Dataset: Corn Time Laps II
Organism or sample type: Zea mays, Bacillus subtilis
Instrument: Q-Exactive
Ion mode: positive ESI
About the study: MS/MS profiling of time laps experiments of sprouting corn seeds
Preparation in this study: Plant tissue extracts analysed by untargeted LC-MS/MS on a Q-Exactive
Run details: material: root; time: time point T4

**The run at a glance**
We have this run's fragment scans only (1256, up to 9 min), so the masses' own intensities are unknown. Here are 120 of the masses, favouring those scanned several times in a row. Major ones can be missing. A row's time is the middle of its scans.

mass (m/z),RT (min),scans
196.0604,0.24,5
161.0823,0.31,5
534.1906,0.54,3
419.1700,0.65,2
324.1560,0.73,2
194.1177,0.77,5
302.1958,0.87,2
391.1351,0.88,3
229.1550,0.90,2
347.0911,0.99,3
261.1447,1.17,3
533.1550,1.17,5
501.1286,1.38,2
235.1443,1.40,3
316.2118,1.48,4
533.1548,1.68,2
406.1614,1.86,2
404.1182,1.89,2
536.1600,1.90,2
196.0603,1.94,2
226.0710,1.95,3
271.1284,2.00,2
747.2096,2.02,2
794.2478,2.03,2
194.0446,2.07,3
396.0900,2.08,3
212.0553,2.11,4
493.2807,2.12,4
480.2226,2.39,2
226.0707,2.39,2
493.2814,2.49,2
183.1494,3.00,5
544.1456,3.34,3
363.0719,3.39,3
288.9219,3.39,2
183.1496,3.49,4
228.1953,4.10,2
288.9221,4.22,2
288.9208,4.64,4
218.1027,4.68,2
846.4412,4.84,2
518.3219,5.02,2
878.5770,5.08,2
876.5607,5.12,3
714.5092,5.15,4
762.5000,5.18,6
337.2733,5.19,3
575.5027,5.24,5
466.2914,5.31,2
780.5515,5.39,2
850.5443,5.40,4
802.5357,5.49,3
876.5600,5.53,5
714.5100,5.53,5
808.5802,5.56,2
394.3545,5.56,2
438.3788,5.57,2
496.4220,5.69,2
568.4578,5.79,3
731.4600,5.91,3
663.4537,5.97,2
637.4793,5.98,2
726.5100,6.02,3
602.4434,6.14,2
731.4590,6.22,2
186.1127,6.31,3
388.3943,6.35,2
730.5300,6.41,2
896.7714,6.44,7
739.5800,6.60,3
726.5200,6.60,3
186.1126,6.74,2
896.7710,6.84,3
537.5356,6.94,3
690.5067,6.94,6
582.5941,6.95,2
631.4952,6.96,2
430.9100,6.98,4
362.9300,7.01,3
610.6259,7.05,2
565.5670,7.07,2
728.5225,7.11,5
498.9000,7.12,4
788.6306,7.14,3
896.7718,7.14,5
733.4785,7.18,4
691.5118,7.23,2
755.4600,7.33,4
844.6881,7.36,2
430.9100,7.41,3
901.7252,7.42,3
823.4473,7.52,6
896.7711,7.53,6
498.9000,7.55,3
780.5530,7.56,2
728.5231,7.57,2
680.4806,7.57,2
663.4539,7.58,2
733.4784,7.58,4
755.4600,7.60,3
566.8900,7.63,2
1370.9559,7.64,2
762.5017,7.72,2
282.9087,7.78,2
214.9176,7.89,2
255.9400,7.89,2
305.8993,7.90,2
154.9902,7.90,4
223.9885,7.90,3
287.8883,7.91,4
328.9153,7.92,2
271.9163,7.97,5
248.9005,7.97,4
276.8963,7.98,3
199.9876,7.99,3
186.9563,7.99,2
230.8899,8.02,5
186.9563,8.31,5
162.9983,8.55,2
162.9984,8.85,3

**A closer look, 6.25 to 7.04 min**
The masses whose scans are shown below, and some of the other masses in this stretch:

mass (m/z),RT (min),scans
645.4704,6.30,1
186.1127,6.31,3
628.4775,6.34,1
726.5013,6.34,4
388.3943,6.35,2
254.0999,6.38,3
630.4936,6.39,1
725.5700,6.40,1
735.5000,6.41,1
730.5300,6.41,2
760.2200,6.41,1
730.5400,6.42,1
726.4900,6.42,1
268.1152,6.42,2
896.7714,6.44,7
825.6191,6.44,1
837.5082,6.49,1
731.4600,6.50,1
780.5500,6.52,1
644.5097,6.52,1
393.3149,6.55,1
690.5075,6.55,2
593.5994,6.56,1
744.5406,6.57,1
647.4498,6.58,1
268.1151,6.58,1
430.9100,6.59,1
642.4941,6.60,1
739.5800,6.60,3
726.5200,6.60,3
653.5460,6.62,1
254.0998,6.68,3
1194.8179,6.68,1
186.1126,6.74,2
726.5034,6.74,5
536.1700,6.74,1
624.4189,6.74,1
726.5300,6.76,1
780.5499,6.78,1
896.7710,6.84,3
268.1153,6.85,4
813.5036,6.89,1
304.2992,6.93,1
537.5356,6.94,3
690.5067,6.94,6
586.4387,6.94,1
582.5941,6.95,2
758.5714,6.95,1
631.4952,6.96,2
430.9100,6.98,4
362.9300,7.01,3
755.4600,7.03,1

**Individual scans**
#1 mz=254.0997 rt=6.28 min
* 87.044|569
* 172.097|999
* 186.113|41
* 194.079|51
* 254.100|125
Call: Tentatively 2-[acetyl(2-acetyloxyethyl)amino]ethyl acetate, CC(=O)OCCN(CCOC(C)=O)C(C)=O (C10H17NO5, [M+Na]+). Class: Carboxylic acids and derivatives.
Annotated peaks:
87.044 = C4H7O2+
172.097 = C8H14NO3+ (C2H3NaO2 lost)
186.113 = C9H16NO3+ (CHNaO2 lost)
194.079 = C8H13NNaO3+ (C2H4O2 lost)
254.100 = C10H17NNaO5+ (precursor)
Candidates for C10H17NO5 [M+Na]+, with the chance of each:
2-[acetyl(2-acetyloxyethyl)amino]ethyl acetate, CC(=O)OCCN(CCOC(C)=O)C(C)=O: 65%
something else: 35%

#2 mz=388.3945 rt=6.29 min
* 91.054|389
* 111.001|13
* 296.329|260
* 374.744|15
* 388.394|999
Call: Tentatively N-Benzyldimethylstearyl ammonium, CCCCCCCCCCCCCCCCCC[N+](C)(C)Cc1ccccc1 or a related isomer (C27H50N, [M]+). Class: Benzene and substituted derivatives.
Annotated peaks:
91.054 = C7H7+
296.329 = C20H42N+ (C7H8 lost)
388.394 = C27H50N+ (precursor)

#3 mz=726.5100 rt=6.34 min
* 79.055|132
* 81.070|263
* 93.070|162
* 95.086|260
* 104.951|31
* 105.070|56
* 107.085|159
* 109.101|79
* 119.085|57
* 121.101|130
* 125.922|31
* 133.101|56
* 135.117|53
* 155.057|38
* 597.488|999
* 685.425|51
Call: C40H73NO8P+; most likely C40H69O8P as [M+NH4]+. No structure assigned.
Annotated peaks:
79.055 = C6H7+
81.070 = C6H9+
93.070 = C7H9+
95.086 = C7H11+
105.070 = C8H9+
107.085 = C8H11+
109.101 = C8H13+
119.085 = C9H11+
121.101 = C9H13+
133.101 = C10H13+
135.117 = C10H15+

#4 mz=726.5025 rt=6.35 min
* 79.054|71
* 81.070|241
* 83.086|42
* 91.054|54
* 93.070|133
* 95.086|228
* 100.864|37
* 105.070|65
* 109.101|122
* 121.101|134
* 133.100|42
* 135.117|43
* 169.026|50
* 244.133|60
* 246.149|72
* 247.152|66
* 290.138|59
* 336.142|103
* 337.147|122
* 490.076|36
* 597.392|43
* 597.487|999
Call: Tentatively CCC=CCC=CCC=CCCCCCCCC(=O)OC(COC(=O)CCCCCCCC=CCC=CCCCCC)COP(=O)(O)OC or a related isomer (C40H69O8P, [M+NH4]+). Class: Glycerophospholipids.
Annotated peaks:
79.054 = C6H7+
81.070 = C6H9+
83.086 = C6H11+
91.054 = C7H7+
93.070 = C7H9+
95.086 = C7H11+
105.070 = C8H9+
109.101 = C8H13+
121.101 = C9H13+
133.100 = C10H13+
135.117 = C10H15+
169.026 = C4H10O5P+
244.133 = C15H18NO2+
246.149 = C15H20NO2+
597.392 = C33H58O7P+

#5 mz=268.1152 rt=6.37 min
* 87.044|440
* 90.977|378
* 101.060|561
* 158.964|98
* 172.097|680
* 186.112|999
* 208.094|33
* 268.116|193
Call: C11H19NNaO5+; most likely C11H19NO5 as [M+Na]+. No structure assigned. This ion alone may not settle the call.
Annotated peaks:
87.044 = C4H7O2+
101.060 = C5H9O2+
172.097 = C8H14NO3+ (C3H5NaO2 lost)
186.112 = C9H16NO3+ (C2H3NaO2 lost)
268.116 = C11H19NNaO5+ (precursor)

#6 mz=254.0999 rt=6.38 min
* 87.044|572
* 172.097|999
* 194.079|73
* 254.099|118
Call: Tentatively 2-[acetyl(2-acetyloxyethyl)amino]ethyl acetate, CC(=O)OCCN(CCOC(C)=O)C(C)=O (C10H17NO5, [M+Na]+). Class: Carboxylic acids and derivatives.
Annotated peaks:
87.044 = C4H7O2+
172.097 = C8H14NO3+ (C2H3NaO2 lost)
194.079 = C8H13NNaO3+ (C2H4O2 lost)
254.099 = C10H17NNaO5+ (precursor)
Candidates for C10H17NO5 [M+Na]+, with the chance of each:
2-[acetyl(2-acetyloxyethyl)amino]ethyl acetate, CC(=O)OCCN(CCOC(C)=O)C(C)=O: 65%
something else: 35%

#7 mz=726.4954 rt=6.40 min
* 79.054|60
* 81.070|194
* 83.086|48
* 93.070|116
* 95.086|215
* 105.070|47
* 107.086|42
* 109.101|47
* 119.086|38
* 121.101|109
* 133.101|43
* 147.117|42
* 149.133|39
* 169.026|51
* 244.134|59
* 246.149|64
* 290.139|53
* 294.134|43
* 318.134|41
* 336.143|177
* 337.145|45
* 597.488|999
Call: Fragments with one fitting formula: 121.101 C9H13+, 95.086 C7H11+, 93.070 C7H9+, 81.070 C6H9+, 79.054 C6H7+. Candidate ion formulas, none certain: C43H68NO8+ 0.34.

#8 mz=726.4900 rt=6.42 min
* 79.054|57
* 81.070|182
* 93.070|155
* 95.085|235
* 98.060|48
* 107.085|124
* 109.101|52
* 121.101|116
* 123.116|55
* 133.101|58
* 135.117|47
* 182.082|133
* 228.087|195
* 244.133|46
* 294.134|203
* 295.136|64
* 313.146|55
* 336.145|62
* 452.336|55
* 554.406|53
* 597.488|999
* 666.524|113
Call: Fragments with one fitting formula: 133.101 C10H13+, 123.116 C9H15+, 121.101 C9H13+, 109.101 C8H13+, 107.085 C8H11+, 95.085 C7H11+, 93.070 C7H9+, 81.070 C6H9+, 79.054 C6H7+.

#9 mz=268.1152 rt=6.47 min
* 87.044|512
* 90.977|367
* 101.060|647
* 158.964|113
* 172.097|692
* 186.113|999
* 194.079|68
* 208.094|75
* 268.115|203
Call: C11H19NNaO5+; most likely C11H19NO5 as [M+Na]+. No structure assigned. This ion alone may not settle the call.
Annotated peaks:
87.044 = C4H7O2+
101.060 = C5H9O2+
172.097 = C8H14NO3+ (C3H5NaO2 lost)
186.113 = C9H16NO3+ (C2H3NaO2 lost)
194.079 = C8H13NNaO3+ (C3H6O2 lost)
208.094 = C9H15NNaO3+ (C2H4O2 lost)
268.115 = C11H19NNaO5+ (precursor)

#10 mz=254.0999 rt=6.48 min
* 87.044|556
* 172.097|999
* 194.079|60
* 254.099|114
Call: Tentatively 2-[acetyl(2-acetyloxyethyl)amino]ethyl acetate, CC(=O)OCCN(CCOC(C)=O)C(C)=O (C10H17NO5, [M+Na]+).
Annotated peaks:
87.044 = C4H7O2+
172.097 = C8H14NO3+ (C2H3NaO2 lost)
194.079 = C8H13NNaO3+ (C2H4O2 lost)
254.099 = C10H17NNaO5+ (precursor)
Candidates for C10H17NO5 [M+Na]+, with the chance of each:
2-[acetyl(2-acetyloxyethyl)amino]ethyl acetate, CC(=O)OCCN(CCOC(C)=O)C(C)=O: 65%
something else: 35%

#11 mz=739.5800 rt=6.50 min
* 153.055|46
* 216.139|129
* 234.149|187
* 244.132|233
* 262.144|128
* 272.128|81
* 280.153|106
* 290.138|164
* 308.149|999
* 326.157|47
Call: Candidate ion formulas, none certain: C42H79N2O8+ 0.12.

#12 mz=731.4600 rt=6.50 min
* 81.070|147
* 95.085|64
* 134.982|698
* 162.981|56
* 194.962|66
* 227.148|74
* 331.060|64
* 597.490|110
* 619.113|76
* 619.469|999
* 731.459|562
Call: C40H69NaO8P+; most likely C40H69O8P as [M+Na]+. No structure assigned. Class: Glycerophospholipids.
Annotated peaks:
81.070 = C6H9+
95.085 = C7H11+
134.982 = CH5NaO4P+
597.490 = C39H65O4+
731.459 = C40H69NaO8P+ (precursor)

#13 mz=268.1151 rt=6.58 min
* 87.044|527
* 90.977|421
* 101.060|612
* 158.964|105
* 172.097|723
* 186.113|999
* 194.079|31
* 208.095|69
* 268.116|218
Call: Tentative composition C11H19NNaO5+. This ion alone may not settle the call.
Annotated peaks:
87.044 = C4H7O2+
101.060 = C5H9O2+
172.097 = C8H14NO3+ (C3H5NaO2 lost)
186.113 = C9H16NO3+ (C2H3NaO2 lost)
208.095 = C9H15NNaO3+ (C2H4O2 lost)
268.116 = C11H19NNaO5+ (precursor)

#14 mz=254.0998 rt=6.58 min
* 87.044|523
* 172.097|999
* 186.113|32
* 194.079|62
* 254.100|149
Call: Tentatively 2-[acetyl(2-acetyloxyethyl)amino]ethyl acetate, CC(=O)OCCN(CCOC(C)=O)C(C)=O (C10H17NO5, [M+Na]+). Class: Carboxylic acids and derivatives.
Annotated peaks:
87.044 = C4H7O2+
172.097 = C8H14NO3+ (C2H3NaO2 lost)
194.079 = C8H13NNaO3+ (C2H4O2 lost)
254.100 = C10H17NNaO5+ (precursor)
Candidates for C10H17NO5 [M+Na]+, with the chance of each:
2-[acetyl(2-acetyloxyethyl)amino]ethyl acetate, CC(=O)OCCN(CCOC(C)=O)C(C)=O: 65%
something else: 35%

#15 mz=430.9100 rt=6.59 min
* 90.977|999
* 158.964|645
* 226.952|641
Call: Likely salt cluster ion.

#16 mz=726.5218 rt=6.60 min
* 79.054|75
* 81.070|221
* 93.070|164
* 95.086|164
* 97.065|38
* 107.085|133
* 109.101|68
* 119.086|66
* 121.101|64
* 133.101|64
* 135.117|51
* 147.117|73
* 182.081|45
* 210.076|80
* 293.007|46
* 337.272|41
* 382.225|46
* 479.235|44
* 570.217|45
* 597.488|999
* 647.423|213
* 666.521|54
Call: Fragments with one fitting formula: 147.117 C11H15+, 135.117 C10H15+, 133.101 C10H13+, 121.101 C9H13+, 119.086 C9H11+, 109.101 C8H13+, 107.085 C8H11+, 95.086 C7H11+, 93.070 C7H9+, 81.070 C6H9+, 79.054 C6H7+.

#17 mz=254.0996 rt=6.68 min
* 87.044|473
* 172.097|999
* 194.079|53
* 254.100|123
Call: Tentatively 2-[acetyl(2-acetyloxyethyl)amino]ethyl acetate, CC(=O)OCCN(CCOC(C)=O)C(C)=O (C10H17NO5, [M+Na]+). Class: Carboxylic acids and derivatives.
Annotated peaks:
87.044 = C4H7O2+
172.097 = C8H14NO3+ (C2H3NaO2 lost)
194.079 = C8H13NNaO3+ (C2H4O2 lost)
254.100 = C10H17NNaO5+ (precursor)
Candidates for C10H17NO5 [M+Na]+, with the chance of each:
2-[acetyl(2-acetyloxyethyl)amino]ethyl acetate, CC(=O)OCCN(CCOC(C)=O)C(C)=O: 65%
something else: 35%

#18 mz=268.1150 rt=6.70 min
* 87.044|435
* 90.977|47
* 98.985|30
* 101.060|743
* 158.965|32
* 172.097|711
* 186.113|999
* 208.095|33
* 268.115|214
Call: C11H19NNaO5+; most likely C11H19NO5 as [M+Na]+. No structure assigned. This ion alone may not settle the call.
Annotated peaks:
87.044 = C4H7O2+
101.060 = C5H9O2+
172.097 = C8H14NO3+ (C3H5NaO2 lost)
186.113 = C9H16NO3+ (C2H3NaO2 lost)
268.115 = C11H19NNaO5+ (precursor)

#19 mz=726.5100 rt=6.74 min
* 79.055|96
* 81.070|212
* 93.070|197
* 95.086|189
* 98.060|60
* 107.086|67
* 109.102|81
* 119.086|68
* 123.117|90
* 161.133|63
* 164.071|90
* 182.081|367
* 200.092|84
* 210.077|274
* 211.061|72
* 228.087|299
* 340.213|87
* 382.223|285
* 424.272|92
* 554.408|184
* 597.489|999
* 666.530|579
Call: Tentative composition C40H73NO8P+. This scan alone may not settle the call.
Annotated peaks:
79.055 = C6H7+
81.070 = C6H9+
93.070 = C7H9+
95.086 = C7H11+
107.086 = C8H11+
109.102 = C8H13+
119.086 = C9H11+
123.117 = C9H15+
161.133 = C12H17+
164.071 = C9H10NO2+
182.081 = C9H12NO3+
200.092 = C9H14NO4+
210.077 = C10H12NO4+
211.061 = C10H11O5+
228.087 = C10H14NO5+
340.213 = C18H30NO5+

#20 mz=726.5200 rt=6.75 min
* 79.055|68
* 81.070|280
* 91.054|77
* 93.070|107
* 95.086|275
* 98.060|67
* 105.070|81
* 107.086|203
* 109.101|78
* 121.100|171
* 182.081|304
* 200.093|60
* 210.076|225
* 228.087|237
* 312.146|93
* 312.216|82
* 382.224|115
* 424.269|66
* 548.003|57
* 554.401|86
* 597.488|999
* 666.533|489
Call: Fragments with one fitting formula: 121.100 C9H13+, 109.101 C8H13+, 107.086 C8H11+, 105.070 C8H9+, 95.086 C7H11+, 93.070 C7H9+, 91.054 C7H7+, 81.070 C6H9+, 79.055 C6H7+.

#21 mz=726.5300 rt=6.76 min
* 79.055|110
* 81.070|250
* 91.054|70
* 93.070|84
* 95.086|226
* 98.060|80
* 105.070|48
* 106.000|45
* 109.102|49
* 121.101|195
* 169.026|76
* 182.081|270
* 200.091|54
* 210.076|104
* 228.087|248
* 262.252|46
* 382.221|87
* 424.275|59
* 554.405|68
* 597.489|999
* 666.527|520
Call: Losses from the precursor: C5H7NO3 to 597.489. Candidate ion formulas, none certain: C44H72NO7+ 0.64. The first would be C44H71NO7 as [M+H]+. If C44H72NO7+: assigned product ions: 597.489 C39H65O4+, 554.405 C31H56NO7+, 382.221 C20H32NO6+, 262.252 C18H32N+, 228.087 C10H14NO5+, 210.076 C10H12NO4+, 200.091 C9H14NO4+, 182.081 C9H12NO3+, 121.101 C9H13+, 109.102 C8H13+, 105.070 C8H9+, 98.060 C5H8NO+, 95.086 C7H11+, 93.070 C7H9+, 91.054 C7H7+, 81.070 C6H9+, 79.055 C6H7+.

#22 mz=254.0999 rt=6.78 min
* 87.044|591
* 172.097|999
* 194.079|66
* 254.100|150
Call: Tentatively 2-[acetyl(2-acetyloxyethyl)amino]ethyl acetate, CC(=O)OCCN(CCOC(C)=O)C(C)=O (C10H17NO5, [M+Na]+). Class: Carboxylic acids and derivatives.
Annotated peaks:
87.044 = C4H7O2+
172.097 = C8H14NO3+ (C2H3NaO2 lost)
194.079 = C8H13NNaO3+ (C2H4O2 lost)
254.100 = C10H17NNaO5+ (precursor)
Candidates for C10H17NO5 [M+Na]+, with the chance of each:
2-[acetyl(2-acetyloxyethyl)amino]ethyl acetate, CC(=O)OCCN(CCOC(C)=O)C(C)=O: 65%
something else: 35%

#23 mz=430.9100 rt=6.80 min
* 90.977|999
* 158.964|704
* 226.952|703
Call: Likely salt cluster ion.

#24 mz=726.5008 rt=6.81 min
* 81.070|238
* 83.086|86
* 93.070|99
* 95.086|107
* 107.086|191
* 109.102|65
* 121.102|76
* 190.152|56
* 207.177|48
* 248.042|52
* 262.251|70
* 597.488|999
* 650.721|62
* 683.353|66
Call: C40H73NO8P+; most likely C40H69O8P as [M+NH4]+. No structure assigned.
Annotated peaks:
81.070 = C6H9+
83.086 = C6H11+
93.070 = C7H9+
95.086 = C7H11+
107.086 = C8H11+
109.102 = C8H13+
121.102 = C9H13+
262.251 = C18H32N+

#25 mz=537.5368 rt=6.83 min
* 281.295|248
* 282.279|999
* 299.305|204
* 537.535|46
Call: Likely N-[2-(hexadecanoylamino)ethyl]hexadecanamide, CCCCCCCCCCCCCCCC(=O)NCCNC(=O)CCCCCCCCCCCCCCC or a close isomer (C34H68N2O2, [M+H]+). Class: Fatty Acyls.
Annotated peaks:
281.295 = C18H37N2+
282.279 = C18H36NO+
299.305 = C18H39N2O+
537.535 = C34H69N2O2+ (precursor)

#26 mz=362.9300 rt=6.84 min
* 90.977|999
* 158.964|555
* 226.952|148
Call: Likely salt cluster ion.

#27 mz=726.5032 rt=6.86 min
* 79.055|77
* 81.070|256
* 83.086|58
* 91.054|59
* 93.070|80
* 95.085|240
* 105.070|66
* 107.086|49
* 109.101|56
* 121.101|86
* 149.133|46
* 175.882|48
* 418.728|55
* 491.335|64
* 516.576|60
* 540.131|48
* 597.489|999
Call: Tentatively CCC=CCC=CCC=CCCCCCCCC(=O)OC(COC(=O)CCCCCCCC=CCC=CCCCCC)COP(=O)(O)OC or a related isomer (C40H69O8P, [M+NH4]+). Class: Glycerophospholipids.
Annotated peaks:
79.055 = C6H7+
81.070 = C6H9+
83.086 = C6H11+
91.054 = C7H7+
93.070 = C7H9+
95.085 = C7H11+
105.070 = C8H9+
107.086 = C8H11+
109.101 = C8H13+
121.101 = C9H13+
149.133 = C11H17+

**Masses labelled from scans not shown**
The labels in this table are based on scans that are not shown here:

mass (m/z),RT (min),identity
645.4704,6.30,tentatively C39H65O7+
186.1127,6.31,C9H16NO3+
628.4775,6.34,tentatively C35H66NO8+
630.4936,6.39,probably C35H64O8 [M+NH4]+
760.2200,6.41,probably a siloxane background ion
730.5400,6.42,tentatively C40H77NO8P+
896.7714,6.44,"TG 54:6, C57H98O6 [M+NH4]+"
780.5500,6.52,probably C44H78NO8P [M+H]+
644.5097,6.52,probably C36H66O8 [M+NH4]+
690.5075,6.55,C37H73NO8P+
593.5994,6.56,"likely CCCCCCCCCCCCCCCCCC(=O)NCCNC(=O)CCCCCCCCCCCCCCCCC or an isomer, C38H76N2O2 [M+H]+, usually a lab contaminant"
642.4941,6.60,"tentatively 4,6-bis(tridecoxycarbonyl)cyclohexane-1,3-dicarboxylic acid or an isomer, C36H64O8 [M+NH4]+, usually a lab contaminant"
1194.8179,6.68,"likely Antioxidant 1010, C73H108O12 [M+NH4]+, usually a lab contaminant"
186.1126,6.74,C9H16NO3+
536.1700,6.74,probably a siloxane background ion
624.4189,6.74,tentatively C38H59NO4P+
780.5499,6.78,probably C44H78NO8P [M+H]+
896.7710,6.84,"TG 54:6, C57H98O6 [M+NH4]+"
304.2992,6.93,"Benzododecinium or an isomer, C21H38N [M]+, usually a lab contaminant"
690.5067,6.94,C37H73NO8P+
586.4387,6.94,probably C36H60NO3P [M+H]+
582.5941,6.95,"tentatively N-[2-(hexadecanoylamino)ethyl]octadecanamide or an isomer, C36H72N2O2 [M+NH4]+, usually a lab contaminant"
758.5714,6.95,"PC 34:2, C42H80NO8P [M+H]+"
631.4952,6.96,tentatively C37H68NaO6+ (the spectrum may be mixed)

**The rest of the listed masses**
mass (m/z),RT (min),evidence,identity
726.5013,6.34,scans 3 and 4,"tentatively CCC=CCC=CCC=CCCCCCCCC(=O)OC(COC(=O)CCCCCCCC=CCC=CCCCCC)COP(=O)(O)OC or an isomer, C40H69O8P [M+NH4]+"
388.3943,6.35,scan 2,"tentatively N-Benzyldimethylstearyl ammonium or an isomer, C27H50N [M]+, usually a lab contaminant"
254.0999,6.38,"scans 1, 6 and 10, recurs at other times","tentatively 2-[acetyl(2-acetyloxyethyl)amino]ethyl acetate, C10H17NO5 [M+Na]+, usually a lab contaminant (perhaps background, or a peak's tail)"
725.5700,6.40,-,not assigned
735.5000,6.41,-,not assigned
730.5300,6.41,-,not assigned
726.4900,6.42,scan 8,not assigned
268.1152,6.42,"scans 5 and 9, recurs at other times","probably C11H19NO5 [M+Na]+ (perhaps background, or a peak's tail)"
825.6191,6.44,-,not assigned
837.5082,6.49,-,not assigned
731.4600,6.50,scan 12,probably C40H69O8P [M+Na]+
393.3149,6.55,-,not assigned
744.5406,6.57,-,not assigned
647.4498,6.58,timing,"probably [M+Na]+ of the molecule that gives 642.4941 (C36H64O8), usually a lab contaminant"
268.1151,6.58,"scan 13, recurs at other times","tentatively C11H19NNaO5+ (perhaps background, or a peak's tail)"
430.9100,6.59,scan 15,probably a salt cluster ion
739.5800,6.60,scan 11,not assigned
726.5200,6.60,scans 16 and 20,not assigned
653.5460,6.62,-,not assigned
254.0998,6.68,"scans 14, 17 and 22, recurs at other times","tentatively 2-[acetyl(2-acetyloxyethyl)amino]ethyl acetate, C10H17NO5 [M+Na]+, usually a lab contaminant (perhaps background, or a peak's tail)"
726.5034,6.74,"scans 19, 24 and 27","tentatively CCC=CCC=CCC=CCCCCCCCC(=O)OC(COC(=O)CCCCCCCC=CCC=CCCCCC)COP(=O)(O)OC or an isomer, C40H69O8P [M+NH4]+"
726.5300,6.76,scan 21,not assigned
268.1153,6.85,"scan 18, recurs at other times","probably C11H19NO5 [M+Na]+ (perhaps background, or a peak's tail)"
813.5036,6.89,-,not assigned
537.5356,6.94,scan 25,"likely N-[2-(hexadecanoylamino)ethyl]hexadecanamide or an isomer, C34H68N2O2 [M+H]+, usually a lab contaminant"
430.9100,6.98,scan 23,probably a salt cluster ion
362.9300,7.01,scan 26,probably a salt cluster ion
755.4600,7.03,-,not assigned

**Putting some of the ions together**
- At 6.60 min, 2 masses probably come from one molecule, tentatively 4,6-bis(tridecoxycarbonyl)cyclohexane-1,3-dicarboxylic acid or an isomer (C36H64O8), usually a lab contaminant: 642.4941 [M+NH4]+ and 647.4498 [M+Na]+.